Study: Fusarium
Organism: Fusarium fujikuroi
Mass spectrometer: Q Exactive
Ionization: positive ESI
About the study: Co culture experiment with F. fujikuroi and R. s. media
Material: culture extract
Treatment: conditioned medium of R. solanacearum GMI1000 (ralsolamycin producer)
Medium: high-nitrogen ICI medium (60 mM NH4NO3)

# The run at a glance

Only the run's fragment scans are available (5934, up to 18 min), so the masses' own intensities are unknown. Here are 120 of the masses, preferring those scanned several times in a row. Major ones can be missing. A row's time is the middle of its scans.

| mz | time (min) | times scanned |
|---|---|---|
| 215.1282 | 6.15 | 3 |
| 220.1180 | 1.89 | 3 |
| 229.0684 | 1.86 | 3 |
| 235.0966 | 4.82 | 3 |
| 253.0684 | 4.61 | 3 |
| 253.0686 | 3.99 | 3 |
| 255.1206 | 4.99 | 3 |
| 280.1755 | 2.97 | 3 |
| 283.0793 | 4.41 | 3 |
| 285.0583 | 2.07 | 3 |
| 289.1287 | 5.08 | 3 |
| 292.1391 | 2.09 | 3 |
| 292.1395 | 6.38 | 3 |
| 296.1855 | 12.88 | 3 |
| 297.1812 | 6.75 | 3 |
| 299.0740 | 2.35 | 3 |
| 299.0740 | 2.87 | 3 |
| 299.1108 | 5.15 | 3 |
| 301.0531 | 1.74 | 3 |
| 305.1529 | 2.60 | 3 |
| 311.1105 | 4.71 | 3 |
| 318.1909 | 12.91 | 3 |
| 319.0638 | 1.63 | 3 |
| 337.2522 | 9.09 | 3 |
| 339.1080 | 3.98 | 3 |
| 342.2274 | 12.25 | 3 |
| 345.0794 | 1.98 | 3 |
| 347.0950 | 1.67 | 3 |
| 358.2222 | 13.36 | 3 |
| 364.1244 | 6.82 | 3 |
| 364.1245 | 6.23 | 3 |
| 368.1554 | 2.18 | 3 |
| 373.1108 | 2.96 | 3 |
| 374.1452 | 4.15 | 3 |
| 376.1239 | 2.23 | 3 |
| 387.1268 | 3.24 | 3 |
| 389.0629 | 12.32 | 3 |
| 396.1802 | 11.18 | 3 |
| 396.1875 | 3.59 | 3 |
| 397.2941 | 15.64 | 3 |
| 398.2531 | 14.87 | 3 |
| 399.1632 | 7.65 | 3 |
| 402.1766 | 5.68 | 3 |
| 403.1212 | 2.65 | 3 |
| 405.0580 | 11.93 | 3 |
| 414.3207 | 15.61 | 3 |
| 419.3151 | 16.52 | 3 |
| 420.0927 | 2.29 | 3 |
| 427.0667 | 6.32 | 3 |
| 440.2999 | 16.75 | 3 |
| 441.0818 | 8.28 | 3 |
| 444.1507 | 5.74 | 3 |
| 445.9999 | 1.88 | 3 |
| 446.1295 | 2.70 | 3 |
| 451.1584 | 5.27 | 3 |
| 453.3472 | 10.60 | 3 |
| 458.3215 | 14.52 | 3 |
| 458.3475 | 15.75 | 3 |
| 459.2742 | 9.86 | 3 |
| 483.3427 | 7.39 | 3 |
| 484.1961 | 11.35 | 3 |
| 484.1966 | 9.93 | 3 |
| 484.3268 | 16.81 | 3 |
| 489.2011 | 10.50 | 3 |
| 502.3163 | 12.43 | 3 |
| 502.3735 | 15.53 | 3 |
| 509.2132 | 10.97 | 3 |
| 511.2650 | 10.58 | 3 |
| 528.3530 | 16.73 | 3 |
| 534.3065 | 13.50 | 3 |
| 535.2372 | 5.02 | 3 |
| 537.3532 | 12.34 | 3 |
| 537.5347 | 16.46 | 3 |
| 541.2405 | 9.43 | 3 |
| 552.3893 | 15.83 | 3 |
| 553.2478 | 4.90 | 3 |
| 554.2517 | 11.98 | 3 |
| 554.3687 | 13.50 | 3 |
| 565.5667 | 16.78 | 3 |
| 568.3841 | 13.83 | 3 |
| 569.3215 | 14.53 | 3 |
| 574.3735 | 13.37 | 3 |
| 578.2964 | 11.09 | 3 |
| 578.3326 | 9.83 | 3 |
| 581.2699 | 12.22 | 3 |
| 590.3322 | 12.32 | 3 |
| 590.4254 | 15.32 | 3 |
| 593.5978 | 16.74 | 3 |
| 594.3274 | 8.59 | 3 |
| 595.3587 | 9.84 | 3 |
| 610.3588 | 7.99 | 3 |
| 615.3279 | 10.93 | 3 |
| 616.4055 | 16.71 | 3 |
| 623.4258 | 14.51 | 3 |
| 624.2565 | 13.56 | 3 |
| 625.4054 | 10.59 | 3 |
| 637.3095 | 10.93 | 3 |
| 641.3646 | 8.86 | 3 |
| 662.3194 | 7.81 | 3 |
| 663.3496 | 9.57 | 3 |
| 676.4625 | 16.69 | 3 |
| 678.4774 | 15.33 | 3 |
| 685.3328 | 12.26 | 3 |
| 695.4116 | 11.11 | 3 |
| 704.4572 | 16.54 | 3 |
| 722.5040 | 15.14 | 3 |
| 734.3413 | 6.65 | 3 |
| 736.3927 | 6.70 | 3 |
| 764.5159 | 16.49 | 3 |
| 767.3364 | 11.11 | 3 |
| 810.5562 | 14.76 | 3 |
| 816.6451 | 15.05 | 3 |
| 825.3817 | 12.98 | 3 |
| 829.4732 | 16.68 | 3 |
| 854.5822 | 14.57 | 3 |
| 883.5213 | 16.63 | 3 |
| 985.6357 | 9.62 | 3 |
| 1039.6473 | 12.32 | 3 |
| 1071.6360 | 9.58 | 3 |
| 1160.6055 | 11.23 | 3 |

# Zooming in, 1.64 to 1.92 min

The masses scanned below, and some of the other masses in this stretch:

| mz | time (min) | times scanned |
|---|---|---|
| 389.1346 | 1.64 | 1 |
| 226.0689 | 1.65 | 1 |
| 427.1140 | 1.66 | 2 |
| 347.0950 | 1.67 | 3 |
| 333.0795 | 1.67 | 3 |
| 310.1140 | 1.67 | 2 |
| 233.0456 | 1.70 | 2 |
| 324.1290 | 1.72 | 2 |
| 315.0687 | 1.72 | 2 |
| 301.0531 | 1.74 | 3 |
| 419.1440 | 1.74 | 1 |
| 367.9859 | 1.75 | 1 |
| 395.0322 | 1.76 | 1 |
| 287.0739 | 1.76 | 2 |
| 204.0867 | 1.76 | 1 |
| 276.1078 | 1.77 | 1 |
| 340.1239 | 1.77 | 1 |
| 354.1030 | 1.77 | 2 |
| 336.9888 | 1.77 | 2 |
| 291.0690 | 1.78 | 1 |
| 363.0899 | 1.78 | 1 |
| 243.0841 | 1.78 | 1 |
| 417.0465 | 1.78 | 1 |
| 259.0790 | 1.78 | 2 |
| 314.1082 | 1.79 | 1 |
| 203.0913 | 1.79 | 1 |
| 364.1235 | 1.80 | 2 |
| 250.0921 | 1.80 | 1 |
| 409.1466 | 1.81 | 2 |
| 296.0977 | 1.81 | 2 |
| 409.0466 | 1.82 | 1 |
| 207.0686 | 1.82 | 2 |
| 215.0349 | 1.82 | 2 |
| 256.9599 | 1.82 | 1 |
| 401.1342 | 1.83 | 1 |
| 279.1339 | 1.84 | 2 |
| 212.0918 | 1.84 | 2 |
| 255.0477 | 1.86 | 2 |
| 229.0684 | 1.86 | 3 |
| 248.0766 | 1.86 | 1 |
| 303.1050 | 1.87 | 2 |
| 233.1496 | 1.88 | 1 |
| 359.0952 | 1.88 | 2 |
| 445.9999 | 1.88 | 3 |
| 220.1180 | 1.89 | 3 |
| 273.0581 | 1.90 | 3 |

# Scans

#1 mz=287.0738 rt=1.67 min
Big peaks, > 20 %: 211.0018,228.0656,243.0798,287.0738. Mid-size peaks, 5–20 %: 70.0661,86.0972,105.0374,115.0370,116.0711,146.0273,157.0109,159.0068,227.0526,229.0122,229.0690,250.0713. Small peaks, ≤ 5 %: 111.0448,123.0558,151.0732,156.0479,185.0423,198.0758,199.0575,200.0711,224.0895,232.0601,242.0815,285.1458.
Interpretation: Tentative composition C10H16NaO8+. Another ion of the same compound would help confirm this. Some main peaks are unassigned, so the spectrum may be mixed.

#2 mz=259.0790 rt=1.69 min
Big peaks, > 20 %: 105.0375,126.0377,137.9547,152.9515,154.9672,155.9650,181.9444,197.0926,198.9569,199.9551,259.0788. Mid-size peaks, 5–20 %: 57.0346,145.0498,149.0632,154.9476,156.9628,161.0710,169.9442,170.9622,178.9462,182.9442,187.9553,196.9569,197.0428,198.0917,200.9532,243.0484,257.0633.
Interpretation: No confident formula. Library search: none.

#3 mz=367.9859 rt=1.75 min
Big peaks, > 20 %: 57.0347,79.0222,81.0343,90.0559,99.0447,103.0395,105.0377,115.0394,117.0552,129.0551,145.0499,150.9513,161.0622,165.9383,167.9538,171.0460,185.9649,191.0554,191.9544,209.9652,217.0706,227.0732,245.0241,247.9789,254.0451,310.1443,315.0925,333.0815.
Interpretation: Losses from the precursor: C6H8O6 to 191.9544. By mass alone: 129.0551 C6H9O3+, 117.0552 C5H9O3+, 115.0394 C5H7O3+, 103.0395 C4H7O3+, 99.0447 C5H7O2+, 90.0559 C3H8NO2+, 81.0343 C5H5O+. Tentative formulas, best first: C9H12N3O7P2S+ 0.17. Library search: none.

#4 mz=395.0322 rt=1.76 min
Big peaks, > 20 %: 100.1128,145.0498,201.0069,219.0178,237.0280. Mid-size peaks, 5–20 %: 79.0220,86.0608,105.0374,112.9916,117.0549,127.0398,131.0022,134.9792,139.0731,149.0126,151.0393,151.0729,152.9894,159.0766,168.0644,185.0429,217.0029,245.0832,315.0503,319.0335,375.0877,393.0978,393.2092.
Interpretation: By mass alone: 159.0766 C6H11N2O3+, 127.0398 C6H7O3+, 117.0549 C5H9O3+, 100.1128 C6H14N+, 86.0608 C4H8NO+. Tentative formulas, best first: C11H15N4O8S2+ 0.27. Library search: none.

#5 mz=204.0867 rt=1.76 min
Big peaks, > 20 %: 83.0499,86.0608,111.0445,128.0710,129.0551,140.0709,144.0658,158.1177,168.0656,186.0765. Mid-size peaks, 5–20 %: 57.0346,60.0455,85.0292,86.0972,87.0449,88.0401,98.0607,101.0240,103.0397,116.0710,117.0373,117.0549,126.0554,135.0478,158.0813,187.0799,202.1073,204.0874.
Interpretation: Composition C8H14NO5+; not identified further. (p = 1.00).
Annotated peaks: 204.0874 C8H14NO5+ precursor | 186.0765 C8H12NO4+ loss of H2O | 168.0656 C8H10NO3+ loss of 2 H2O | 158.0813 C7H12NO3+ loss of CH2O2 | 144.0658 C6H10NO3+ loss of C2H4O2 | 140.0709 C7H10NO2+ loss of CH2O2 + H2O | 129.0551 C6H9O3+ loss of C2H5NO2 | 128.0710 C6H10NO2+ loss of C2H4O3 | 126.0554 C6H8NO2+ loss of C2H6O3 | 117.0549 C5H9O3+ loss of C3H5NO2 | 116.0710 C5H10NO2+ loss of C3H4O3 | 111.0445 C6H7O2+ loss of C2H7NO3 | 103.0397 C4H7O3+ | 101.0240 C4H5O3+ | 98.0607 C5H8NO+ | 88.0401 C3H6NO2+ | 87.0449 C4H7O2+ | 86.0972 C5H12N+ | 86.0608 C4H8NO+ | 85.0292 C4H5O2+ | 83.0499 C5H7O+ | 60.0455 C2H6NO+ | 57.0346 C3H5O+

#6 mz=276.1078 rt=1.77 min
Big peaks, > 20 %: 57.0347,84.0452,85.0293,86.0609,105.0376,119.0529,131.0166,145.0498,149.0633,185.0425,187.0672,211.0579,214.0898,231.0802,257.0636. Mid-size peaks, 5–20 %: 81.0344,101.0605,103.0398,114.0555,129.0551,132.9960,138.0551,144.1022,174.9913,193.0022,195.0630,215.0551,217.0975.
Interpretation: Losses from the precursor: C6H10O5 to 114.0555. By mass alone: 144.1022 C7H14NO2+, 129.0551 C6H9O3+, 114.0555 C5H8NO2+, 103.0398 C4H7O3+, 101.0605 C5H9O2+, 86.0609 C4H8NO+, 85.0293 C4H5O2+, 84.0452 C4H6NO+, 81.0344 C5H5O+. No confident formula. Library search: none.

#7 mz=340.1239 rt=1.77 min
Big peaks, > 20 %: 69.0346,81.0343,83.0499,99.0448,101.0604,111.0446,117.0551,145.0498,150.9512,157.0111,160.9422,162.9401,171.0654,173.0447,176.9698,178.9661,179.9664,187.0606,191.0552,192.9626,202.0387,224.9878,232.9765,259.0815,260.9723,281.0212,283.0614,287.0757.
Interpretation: C12H22NO10+; most likely C12H18O10 as [M+NH4]+. No structure assigned. (p = 0.78).
Annotated peaks: 259.0815 C11H15O7+ | 191.0552 C7H11O6+ | 187.0606 C8H11O5+ | 173.0447 C7H9O5+ | 171.0654 C8H11O4+ | 145.0498 C6H9O4+ | 117.0551 C5H9O3+ | 111.0446 C6H7O2+ | 101.0604 C5H9O2+ | 99.0448 C5H7O2+ | 83.0499 C5H7O+ | 81.0343 C5H5O+ | 69.0346 C4H5O+

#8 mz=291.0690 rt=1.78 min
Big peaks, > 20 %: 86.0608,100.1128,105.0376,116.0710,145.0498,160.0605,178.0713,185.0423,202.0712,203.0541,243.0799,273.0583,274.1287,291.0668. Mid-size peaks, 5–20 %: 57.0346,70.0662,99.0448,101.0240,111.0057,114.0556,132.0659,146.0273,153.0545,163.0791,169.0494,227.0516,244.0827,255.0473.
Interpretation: Losses from the precursor: C6H12O6 to 111.0057. By mass alone: 132.0659 C5H10NO3+, 116.0710 C5H10NO2+, 114.0556 C5H8NO2+, 101.0240 C4H5O3+, 99.0448 C5H7O2+, 86.0608 C4H8NO+. No confident formula. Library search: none.

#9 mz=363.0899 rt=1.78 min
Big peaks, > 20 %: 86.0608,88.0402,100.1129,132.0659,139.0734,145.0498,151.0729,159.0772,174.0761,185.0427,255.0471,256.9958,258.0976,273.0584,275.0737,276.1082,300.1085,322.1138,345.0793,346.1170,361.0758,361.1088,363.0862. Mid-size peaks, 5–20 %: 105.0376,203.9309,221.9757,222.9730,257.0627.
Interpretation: By mass alone: 159.0772 C6H11N2O3+, 132.0659 C5H10NO3+, 100.1129 C6H14N+, 88.0402 C3H6NO2+, 86.0608 C4H8NO+. No confident formula. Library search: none.

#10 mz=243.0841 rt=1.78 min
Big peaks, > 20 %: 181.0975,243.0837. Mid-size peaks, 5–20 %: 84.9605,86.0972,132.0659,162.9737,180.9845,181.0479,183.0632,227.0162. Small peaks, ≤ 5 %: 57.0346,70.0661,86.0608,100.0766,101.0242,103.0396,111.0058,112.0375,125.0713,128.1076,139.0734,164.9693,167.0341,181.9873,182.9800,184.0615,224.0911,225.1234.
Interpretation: Losses from the precursor: C2H4O2 to 183.0632. By mass alone: 132.0659 C5H10NO3+, 125.0713 C6H9N2O+, 101.0242 C4H5O3+, 86.0608 C4H8NO+. No confident formula. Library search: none.

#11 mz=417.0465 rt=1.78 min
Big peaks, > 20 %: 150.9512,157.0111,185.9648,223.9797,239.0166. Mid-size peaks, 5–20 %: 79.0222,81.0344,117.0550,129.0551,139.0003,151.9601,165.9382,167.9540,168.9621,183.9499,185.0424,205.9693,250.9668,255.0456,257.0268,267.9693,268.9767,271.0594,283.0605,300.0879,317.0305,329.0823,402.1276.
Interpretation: By mass alone: 129.0551 C6H9O3+, 117.0550 C5H9O3+, 81.0344 C5H5O+. No confident formula. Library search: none.

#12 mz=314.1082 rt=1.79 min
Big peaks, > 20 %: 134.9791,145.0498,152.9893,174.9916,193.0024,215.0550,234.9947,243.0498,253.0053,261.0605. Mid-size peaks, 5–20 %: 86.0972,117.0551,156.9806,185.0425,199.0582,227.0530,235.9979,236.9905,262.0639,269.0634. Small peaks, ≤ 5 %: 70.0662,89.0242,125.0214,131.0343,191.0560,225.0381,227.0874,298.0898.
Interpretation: Tentative composition C10H20NO10+. Another ion of the same compound would help confirm this.

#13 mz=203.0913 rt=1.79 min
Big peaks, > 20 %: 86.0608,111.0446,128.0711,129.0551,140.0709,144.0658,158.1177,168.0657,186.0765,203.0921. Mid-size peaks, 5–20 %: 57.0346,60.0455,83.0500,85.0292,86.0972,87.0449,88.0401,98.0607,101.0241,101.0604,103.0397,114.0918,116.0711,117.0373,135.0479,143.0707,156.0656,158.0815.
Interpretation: Losses from the precursor: C6H10O4 to 57.0346. By mass alone: 158.0815 C7H12NO3+, 144.0658 C6H10NO3+, 140.0709 C7H10NO2+, 129.0551 C6H9O3+, 128.0711 C6H10NO2+, 111.0446 C6H7O2+, 103.0397 C4H7O3+, 101.0604 C5H9O2+, 101.0241 C4H5O3+, 98.0607 C5H8NO+, 87.0449 C4H7O2+, 86.0608 C4H8NO+, 85.0292 C4H5O2+, 83.0500 C5H7O+. No confident formula. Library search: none.

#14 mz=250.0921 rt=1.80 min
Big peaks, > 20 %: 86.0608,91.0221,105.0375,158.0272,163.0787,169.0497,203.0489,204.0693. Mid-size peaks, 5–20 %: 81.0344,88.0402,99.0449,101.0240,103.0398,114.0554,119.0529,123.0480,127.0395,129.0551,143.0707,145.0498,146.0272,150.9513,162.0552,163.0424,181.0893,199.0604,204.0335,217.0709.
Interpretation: By mass alone: 129.0551 C6H9O3+, 127.0395 C6H7O3+, 114.0554 C5H8NO2+, 103.0398 C4H7O3+, 101.0240 C4H5O3+, 99.0449 C5H7O2+, 88.0402 C3H6NO2+, 86.0608 C4H8NO+, 81.0344 C5H5O+. Tentative formulas, best first: C10H20NO2S2+ 0.29. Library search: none.

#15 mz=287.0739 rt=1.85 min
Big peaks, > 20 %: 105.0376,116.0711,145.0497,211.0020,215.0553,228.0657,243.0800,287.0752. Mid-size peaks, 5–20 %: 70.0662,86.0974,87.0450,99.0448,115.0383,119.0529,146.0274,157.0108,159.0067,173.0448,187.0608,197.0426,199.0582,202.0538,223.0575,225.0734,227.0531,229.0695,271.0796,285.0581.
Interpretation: Losses from the precursor: C2H4O2 to 227.0531. By mass alone: 116.0711 C5H10NO2+, 99.0448 C5H7O2+, 87.0450 C4H7O2+, 86.0974 C5H12N+. No confident formula. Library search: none.

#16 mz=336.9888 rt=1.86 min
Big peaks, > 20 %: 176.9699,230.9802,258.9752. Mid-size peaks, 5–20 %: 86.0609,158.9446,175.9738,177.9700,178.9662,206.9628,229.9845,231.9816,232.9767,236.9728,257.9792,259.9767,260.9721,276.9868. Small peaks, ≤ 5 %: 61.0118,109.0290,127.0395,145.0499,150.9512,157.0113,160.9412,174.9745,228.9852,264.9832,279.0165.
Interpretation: Reads as inorganic or metal-containing ion. (p = 0.80)

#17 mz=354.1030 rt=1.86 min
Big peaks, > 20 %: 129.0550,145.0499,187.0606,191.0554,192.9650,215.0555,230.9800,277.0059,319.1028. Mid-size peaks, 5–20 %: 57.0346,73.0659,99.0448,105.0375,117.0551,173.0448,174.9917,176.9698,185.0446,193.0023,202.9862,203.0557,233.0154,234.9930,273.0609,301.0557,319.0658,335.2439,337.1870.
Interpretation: C12H20NO11+; most likely C12H16O11 as [M+NH4]+. No structure assigned. (p = 0.75).
Annotated peaks: 319.0658 C12H15O10+ loss of H2O + NH3 | 301.0557 C12H13O9+ loss of 2 H2O + NH3 | 273.0609 C11H13O8+ | 215.0555 C9H11O6+ | 203.0557 C8H11O6+ | 191.0554 C7H11O6+ | 187.0606 C8H11O5+ | 185.0446 C8H9O5+ | 173.0448 C7H9O5+ | 145.0499 C6H9O4+ | 129.0550 C6H9O3+ | 117.0551 C5H9O3+ | 99.0448 C5H7O2+ | 73.0659 C4H9O+ | 57.0346 C3H5O+

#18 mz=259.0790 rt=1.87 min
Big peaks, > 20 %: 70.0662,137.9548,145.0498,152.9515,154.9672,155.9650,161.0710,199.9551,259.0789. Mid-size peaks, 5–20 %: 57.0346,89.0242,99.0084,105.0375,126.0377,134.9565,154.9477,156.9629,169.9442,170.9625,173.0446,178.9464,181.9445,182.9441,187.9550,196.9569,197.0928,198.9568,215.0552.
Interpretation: By mass alone: 89.0242 C3H5O3+. No confident formula. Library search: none.

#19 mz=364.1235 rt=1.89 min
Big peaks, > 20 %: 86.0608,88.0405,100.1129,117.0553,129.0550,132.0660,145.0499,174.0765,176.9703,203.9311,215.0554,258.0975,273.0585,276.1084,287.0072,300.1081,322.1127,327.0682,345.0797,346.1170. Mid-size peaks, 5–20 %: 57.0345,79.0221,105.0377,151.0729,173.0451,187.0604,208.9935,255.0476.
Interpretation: C14H22NO10+; most likely C14H21NO10 as [M+H]+. No structure assigned. (p = 0.77).
Annotated peaks: 300.1081 C13H18NO7+ loss of CH2O2 + H2O | 276.1084 C11H18NO7+ loss of C3H4O3 | 258.0975 C11H16NO6+ | 215.0554 C9H11O6+ | 208.9935 C5H5O9+ | 187.0604 C8H11O5+ | 174.0765 C7H12NO4+ | 173.0451 C7H9O5+ | 145.0499 C6H9O4+ | 132.0660 C5H10NO3+ | 129.0550 C6H9O3+ | 117.0553 C5H9O3+ | 100.1129 C6H14N+ | 88.0405 C3H6NO2+ | 86.0608 C4H8NO+ | 57.0345 C3H5O+

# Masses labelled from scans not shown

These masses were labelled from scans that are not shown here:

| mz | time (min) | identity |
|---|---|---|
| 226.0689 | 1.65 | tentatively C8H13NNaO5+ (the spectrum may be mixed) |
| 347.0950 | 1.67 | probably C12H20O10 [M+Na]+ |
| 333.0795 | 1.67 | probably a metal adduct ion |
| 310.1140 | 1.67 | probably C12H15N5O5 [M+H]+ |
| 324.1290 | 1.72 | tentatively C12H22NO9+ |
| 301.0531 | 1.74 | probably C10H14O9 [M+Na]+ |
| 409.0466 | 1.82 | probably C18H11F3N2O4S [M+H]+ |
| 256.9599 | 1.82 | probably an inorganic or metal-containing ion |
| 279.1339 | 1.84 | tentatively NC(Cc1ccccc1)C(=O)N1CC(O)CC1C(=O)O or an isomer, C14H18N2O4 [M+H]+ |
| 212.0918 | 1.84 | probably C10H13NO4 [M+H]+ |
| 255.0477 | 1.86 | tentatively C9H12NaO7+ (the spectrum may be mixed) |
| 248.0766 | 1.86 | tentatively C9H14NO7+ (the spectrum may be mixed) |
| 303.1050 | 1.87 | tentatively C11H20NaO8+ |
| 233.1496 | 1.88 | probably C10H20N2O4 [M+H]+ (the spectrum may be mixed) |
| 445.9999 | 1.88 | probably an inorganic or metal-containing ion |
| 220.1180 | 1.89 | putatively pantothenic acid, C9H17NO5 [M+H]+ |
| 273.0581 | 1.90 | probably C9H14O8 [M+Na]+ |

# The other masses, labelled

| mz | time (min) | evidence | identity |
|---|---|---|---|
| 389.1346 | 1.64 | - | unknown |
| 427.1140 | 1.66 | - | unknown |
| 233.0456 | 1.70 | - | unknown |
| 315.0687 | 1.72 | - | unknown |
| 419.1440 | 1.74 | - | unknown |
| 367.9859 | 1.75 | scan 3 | unknown |
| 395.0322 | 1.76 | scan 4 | unknown |
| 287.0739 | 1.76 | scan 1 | tentatively C10H16NaO8+ (the spectrum may be mixed) |
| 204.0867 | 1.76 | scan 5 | C8H14NO5+ |
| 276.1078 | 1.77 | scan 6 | unknown |
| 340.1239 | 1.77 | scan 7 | probably C12H18O10 [M+NH4]+ |
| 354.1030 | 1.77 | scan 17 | probably C12H16O11 [M+NH4]+ |
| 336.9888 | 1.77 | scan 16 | probably an inorganic or metal-containing ion |
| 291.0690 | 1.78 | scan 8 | unknown |
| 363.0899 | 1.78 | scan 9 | unknown |
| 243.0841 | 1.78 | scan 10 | unknown |
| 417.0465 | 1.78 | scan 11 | unknown |
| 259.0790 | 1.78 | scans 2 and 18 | unknown |
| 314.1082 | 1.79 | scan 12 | tentatively C10H20NO10+ |
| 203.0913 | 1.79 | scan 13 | unknown |
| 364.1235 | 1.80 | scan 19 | probably C14H21NO10 [M+H]+ |
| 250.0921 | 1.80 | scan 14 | unknown |
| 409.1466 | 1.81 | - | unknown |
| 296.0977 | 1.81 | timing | probably [M+NH4]+ of the molecule that gives 301.0531 (C10H14O9) |
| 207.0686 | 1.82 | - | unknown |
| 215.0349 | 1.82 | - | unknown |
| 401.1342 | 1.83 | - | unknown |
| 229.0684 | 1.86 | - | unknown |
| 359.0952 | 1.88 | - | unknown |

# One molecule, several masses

- At 1.74 min, 2 masses probably come from one molecule, C10H14O9: 301.0531 [M+Na]+ and 296.0977 [M+NH4]+.